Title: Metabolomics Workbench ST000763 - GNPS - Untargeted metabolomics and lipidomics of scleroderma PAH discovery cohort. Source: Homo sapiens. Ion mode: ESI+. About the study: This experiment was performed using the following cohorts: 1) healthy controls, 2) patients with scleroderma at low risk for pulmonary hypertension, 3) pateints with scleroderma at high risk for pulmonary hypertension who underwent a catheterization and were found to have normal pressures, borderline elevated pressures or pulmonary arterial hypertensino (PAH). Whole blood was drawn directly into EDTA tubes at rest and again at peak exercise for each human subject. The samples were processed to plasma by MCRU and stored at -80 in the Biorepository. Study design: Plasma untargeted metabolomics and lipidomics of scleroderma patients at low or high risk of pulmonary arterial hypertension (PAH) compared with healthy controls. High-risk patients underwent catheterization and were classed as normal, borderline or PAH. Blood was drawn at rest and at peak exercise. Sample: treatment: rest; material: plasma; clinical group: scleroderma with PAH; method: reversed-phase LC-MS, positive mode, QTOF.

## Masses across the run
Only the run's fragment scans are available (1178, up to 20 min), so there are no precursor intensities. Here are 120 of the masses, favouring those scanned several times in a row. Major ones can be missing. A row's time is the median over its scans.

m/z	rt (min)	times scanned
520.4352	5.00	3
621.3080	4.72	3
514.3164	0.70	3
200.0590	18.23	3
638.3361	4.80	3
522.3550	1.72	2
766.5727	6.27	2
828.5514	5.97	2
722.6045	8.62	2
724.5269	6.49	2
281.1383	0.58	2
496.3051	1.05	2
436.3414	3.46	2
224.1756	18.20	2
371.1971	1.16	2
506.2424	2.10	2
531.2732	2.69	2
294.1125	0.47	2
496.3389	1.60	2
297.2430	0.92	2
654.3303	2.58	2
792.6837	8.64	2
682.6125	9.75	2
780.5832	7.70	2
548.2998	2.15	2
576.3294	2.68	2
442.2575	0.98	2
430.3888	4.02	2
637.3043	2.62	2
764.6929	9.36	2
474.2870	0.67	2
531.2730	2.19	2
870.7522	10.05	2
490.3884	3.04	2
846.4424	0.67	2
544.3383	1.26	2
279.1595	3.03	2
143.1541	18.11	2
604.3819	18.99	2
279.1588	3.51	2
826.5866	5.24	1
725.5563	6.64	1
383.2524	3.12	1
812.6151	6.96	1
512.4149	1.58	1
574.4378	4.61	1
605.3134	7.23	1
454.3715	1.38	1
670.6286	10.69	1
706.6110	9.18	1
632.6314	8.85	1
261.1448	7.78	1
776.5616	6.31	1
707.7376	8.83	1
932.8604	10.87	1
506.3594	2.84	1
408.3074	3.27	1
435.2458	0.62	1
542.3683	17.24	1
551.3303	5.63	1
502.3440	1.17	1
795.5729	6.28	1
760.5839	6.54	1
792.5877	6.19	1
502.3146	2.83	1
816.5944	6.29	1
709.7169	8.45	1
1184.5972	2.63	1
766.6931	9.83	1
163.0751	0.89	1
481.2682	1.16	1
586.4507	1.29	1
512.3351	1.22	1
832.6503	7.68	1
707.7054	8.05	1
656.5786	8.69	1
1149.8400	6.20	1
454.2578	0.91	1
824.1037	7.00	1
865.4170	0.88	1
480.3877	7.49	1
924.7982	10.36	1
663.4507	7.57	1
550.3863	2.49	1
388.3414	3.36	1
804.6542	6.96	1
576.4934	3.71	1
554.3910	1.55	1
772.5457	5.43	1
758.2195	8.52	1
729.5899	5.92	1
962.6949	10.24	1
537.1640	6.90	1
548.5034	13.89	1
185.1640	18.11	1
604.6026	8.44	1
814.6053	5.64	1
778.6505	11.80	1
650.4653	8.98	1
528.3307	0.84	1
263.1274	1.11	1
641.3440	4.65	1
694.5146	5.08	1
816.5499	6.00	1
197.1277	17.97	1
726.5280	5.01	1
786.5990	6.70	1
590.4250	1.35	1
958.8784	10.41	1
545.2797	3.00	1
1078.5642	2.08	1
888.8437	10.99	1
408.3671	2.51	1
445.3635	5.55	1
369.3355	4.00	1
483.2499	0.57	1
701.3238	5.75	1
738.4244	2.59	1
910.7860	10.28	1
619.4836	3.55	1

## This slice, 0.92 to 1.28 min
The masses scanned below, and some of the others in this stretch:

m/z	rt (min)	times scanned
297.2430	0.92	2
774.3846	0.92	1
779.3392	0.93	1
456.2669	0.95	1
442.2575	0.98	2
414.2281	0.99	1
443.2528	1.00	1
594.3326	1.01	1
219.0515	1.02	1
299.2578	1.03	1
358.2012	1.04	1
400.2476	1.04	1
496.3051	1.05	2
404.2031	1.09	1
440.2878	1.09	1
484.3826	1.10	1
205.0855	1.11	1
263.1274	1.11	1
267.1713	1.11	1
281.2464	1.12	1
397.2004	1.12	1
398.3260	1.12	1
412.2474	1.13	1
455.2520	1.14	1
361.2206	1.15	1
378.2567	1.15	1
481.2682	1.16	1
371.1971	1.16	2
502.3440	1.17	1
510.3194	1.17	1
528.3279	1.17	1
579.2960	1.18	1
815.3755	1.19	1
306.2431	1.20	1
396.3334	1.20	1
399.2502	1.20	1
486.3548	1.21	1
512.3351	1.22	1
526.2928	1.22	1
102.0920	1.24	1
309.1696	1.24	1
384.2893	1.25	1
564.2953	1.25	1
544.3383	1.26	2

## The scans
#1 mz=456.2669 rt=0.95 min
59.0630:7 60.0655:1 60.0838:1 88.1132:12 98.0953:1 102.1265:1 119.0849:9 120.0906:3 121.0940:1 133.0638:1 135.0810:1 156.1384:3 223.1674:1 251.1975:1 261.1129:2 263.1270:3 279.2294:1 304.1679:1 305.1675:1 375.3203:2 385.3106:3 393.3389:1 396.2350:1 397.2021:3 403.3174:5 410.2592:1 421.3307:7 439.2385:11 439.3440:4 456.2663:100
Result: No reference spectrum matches. No formula scored well. By mass alone: 135.0810 C9H11O+, 119.0849 C9H11+.

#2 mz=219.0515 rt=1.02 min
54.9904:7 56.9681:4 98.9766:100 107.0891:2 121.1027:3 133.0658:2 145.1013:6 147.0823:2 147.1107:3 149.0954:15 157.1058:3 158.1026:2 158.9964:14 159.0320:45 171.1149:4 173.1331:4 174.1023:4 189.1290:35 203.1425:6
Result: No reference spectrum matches. No formula scored well. Neutral losses: C2H4O2 to 159.0320.

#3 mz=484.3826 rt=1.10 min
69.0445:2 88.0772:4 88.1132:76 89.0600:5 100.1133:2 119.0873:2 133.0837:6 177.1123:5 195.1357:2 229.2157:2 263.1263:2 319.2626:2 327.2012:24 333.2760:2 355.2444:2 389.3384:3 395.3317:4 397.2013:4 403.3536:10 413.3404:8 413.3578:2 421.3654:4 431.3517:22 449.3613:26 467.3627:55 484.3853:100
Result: Ion formula C24H54NO8+; adduct and structure open. This scan alone may not settle the call.

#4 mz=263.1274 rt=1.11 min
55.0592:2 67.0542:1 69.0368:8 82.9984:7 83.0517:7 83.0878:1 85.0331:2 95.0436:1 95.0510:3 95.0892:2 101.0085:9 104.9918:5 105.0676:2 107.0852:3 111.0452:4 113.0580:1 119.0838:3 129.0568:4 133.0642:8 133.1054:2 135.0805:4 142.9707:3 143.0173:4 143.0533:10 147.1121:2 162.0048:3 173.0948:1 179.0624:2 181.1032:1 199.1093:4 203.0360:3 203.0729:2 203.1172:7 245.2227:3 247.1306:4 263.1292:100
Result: Ion formula C15H19O4+; adduct and structure open.

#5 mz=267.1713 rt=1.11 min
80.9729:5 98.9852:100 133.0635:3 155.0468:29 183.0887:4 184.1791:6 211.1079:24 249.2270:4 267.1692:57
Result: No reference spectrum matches. Tentative formulas, best first: C12H28O4P+, score 0.40.

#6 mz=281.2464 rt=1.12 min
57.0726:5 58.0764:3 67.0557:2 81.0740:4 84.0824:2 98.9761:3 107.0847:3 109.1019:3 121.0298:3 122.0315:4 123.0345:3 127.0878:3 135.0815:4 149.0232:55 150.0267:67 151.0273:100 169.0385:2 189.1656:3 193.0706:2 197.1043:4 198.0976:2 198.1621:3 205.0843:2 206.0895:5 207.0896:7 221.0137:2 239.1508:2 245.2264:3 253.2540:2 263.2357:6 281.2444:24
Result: Tentative composition C18H33O2+. This scan alone may not settle the call. Much of the strong signal is not assigned to this ion.

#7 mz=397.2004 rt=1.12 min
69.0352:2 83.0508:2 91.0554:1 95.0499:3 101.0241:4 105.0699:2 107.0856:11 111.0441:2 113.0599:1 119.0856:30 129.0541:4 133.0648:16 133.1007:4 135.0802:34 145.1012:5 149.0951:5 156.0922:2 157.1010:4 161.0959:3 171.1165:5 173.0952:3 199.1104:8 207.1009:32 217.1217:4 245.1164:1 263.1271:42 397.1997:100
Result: Tentative composition C24H29O5+.
Peak formulas, by exact mass: 397.1997: C24H29O5+ (precursor); 263.1271: C15H19O4+; 217.1217: C14H17O2+; 207.1009: C12H15O3+; 173.0952: C12H13O+; 171.1165: C13H15+; 161.0959: C11H13O+; 157.1010: C12H13+; 149.0951: C10H13O+; 145.1012: C11H13+; 135.0802: C9H11O+; 133.1007: C10H13+; 133.0648: C9H9O+; 129.0541: C6H9O3+; 119.0856: C9H11+; 111.0441: C6H7O2+; 107.0856: C8H11+; 105.0699: C8H9+; 101.0241: C4H5O3+; 95.0499: C6H7O+
Ranked candidates for C24H30O6 [M+H-H2O]+: Dimethyldibenzylidene sorbitol, Cc1ccc(C2OC3COC(c4ccc(C)c(C)c4)OC3C(C(O)CO)O2)cc1C 10%; Cc1cc(C)cc(C2OC3COC(c4cc(C)cc(C)c4)OC3C(C(O)CO)O2)c1 3%; other 87%

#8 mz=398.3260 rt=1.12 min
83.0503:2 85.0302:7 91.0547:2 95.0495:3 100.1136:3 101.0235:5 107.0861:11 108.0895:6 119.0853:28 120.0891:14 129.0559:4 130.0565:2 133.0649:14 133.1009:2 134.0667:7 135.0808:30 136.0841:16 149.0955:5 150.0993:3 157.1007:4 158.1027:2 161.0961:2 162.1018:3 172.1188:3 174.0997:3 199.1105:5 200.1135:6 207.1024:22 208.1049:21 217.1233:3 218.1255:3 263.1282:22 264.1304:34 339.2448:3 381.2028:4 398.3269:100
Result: Tentative composition C23H44NO4+.

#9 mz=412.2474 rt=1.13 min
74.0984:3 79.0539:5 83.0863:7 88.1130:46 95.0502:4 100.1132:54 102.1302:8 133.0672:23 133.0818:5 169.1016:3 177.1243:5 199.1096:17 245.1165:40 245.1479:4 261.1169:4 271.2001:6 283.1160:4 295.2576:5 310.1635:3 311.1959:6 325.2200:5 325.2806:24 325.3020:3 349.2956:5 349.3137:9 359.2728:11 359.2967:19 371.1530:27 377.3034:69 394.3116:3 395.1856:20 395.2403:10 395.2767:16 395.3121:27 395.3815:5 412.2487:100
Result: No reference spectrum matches. No formula scored well. By mass alone: 100.1132 C6H14N+, 95.0502 C6H7O+, 88.1130 C5H14N+, 83.0863 C6H11+, 79.0539 C6H7+.

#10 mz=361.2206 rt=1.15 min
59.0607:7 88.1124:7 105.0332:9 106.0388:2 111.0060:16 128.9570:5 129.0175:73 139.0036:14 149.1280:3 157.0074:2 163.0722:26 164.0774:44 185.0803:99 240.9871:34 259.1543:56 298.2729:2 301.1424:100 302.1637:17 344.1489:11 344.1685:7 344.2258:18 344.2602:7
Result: Ion formula C18H33O7+; adduct and structure open.

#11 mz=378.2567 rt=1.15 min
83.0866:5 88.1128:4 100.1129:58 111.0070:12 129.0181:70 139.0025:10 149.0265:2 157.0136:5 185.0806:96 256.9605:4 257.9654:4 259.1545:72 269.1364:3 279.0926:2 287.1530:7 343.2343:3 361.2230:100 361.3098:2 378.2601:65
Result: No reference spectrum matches. No formula scored well. By mass alone: 111.0070 C5H3O3+, 100.1129 C6H14N+.

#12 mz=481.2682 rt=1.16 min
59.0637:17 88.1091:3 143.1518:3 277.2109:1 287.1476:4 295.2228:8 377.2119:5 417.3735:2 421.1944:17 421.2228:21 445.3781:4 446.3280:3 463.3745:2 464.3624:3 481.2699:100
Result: Tentative composition C28H37N2O5+. Another ion of the same compound would help confirm this.

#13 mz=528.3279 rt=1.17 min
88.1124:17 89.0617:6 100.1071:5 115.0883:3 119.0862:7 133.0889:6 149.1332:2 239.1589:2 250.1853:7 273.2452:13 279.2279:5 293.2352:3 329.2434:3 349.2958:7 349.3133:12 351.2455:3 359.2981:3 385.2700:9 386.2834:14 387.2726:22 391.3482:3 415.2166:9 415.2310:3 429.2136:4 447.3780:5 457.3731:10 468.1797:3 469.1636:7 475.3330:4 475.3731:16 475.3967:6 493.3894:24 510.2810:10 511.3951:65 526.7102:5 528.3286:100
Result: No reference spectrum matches. No formula scored well. By mass alone: 119.0862 C9H11+, 88.1124 C5H14N+.

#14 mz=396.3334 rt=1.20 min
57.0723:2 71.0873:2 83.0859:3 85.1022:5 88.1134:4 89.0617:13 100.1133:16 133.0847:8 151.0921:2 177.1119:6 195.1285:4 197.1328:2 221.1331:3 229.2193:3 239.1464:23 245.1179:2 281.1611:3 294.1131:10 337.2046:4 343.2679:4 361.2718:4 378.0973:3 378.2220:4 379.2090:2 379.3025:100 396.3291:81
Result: Tentative composition C20H46NO6+. This scan alone may not settle the call.

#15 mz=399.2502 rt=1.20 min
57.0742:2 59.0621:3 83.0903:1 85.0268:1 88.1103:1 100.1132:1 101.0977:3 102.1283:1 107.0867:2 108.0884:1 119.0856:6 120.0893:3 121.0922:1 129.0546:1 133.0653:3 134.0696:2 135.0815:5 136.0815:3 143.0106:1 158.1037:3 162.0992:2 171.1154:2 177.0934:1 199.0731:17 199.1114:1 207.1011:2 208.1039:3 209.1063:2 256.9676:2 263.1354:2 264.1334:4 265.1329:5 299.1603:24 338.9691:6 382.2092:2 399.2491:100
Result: Tentatively Tri(butoxyethyl)phosphate, CCCCOCCOP(=O)(OCCOCCCC)OCCOCCCC or a related isomer (C18H39O7P, [M+H]+). Class: Organic phosphoric acids and derivatives.
Peak formulas, by exact mass: 399.2491: C18H40O7P+ (precursor); 299.1603: C12H28O6P+; 207.1011: C12H15O3+; 199.1114: C14H15O+; 199.0731: C6H16O5P+; 143.0106: C2H8O5P+; 135.0815: C9H11O+; 133.0653: C9H9O+; 129.0546: C6H9O3+; 119.0856: C9H11+
Ranked candidates for C18H39O7P [M+H]+: Tri(butoxyethyl)phosphate, CCCCOCCOP(=O)(OCCOCCCC)OCCOCCCC 68%; tris[1-(2-methylpropoxy)ethyl] phosphate, CC(C)COC(C)OP(=O)(OC(C)OCC(C)C)OC(C)OCC(C)C 5%; tris(1-propoxypropyl) phosphate, CCCOC(CC)OP(=O)(OC(CC)OCCC)OC(CC)OCCC 3%; other 24%

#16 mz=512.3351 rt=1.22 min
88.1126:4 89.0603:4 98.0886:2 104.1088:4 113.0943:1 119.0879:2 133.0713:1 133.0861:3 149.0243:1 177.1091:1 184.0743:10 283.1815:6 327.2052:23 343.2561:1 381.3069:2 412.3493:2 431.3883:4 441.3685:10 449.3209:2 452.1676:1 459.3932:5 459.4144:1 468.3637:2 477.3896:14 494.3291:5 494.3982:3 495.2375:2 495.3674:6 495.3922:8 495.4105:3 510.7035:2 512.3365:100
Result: Tentative composition C24H51NO8P+. This scan alone may not settle the call.

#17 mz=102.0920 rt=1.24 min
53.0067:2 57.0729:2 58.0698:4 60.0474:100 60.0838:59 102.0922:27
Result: Tentative composition C5H12NO+.

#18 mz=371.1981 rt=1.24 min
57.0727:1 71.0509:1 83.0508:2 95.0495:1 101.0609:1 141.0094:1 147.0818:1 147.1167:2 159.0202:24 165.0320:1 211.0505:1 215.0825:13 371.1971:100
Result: Likely metal adduct ion.

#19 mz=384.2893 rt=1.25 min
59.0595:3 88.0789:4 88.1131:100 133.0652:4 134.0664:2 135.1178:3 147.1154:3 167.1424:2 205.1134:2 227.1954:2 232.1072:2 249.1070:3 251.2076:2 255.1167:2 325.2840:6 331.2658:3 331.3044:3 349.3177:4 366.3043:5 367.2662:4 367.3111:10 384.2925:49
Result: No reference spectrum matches. Tentative formulas, best first: C25H38NO2+, score 0.52. If right, neutral C25H37NO2, [M+H]+. Under C25H38NO2+: fragments: 133.0652 C9H9O+, 88.1131 C5H14N+.

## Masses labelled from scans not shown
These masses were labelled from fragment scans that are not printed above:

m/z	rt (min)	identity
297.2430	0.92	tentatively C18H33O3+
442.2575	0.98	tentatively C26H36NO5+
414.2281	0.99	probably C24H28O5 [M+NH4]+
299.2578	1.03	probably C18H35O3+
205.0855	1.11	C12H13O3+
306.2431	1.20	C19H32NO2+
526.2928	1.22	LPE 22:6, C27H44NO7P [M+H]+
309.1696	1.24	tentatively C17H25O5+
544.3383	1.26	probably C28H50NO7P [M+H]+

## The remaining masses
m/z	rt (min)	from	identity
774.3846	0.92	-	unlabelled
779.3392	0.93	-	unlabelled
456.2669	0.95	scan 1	unlabelled
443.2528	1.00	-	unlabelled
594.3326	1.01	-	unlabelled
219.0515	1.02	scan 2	unlabelled
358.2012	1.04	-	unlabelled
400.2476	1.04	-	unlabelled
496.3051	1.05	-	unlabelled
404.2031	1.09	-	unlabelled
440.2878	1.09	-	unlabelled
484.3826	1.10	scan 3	probably C24H54NO8+
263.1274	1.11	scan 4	probably C15H19O4+
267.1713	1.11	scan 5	unlabelled
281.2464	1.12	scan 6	tentatively C18H33O2+ (the spectrum may be mixed)
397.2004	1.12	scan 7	tentatively C24H29O5+
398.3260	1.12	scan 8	tentatively C23H44NO4+
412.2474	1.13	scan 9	unlabelled
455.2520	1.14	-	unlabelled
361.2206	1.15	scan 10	probably C18H33O7+
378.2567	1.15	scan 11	unlabelled
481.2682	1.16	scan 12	tentatively C28H37N2O5+
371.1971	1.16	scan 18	probably a metal adduct ion
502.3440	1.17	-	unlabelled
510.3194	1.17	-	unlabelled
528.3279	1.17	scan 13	unlabelled
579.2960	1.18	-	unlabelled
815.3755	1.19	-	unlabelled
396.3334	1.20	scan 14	tentatively C20H46NO6+
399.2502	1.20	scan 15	tentatively Tri(butoxyethyl)phosphate or an isomer, C18H39O7P [M+H]+, usually a lab contaminant
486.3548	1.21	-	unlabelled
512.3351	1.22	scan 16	tentatively C24H51NO8P+
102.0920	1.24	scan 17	tentatively C5H12NO+
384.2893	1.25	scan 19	unlabelled
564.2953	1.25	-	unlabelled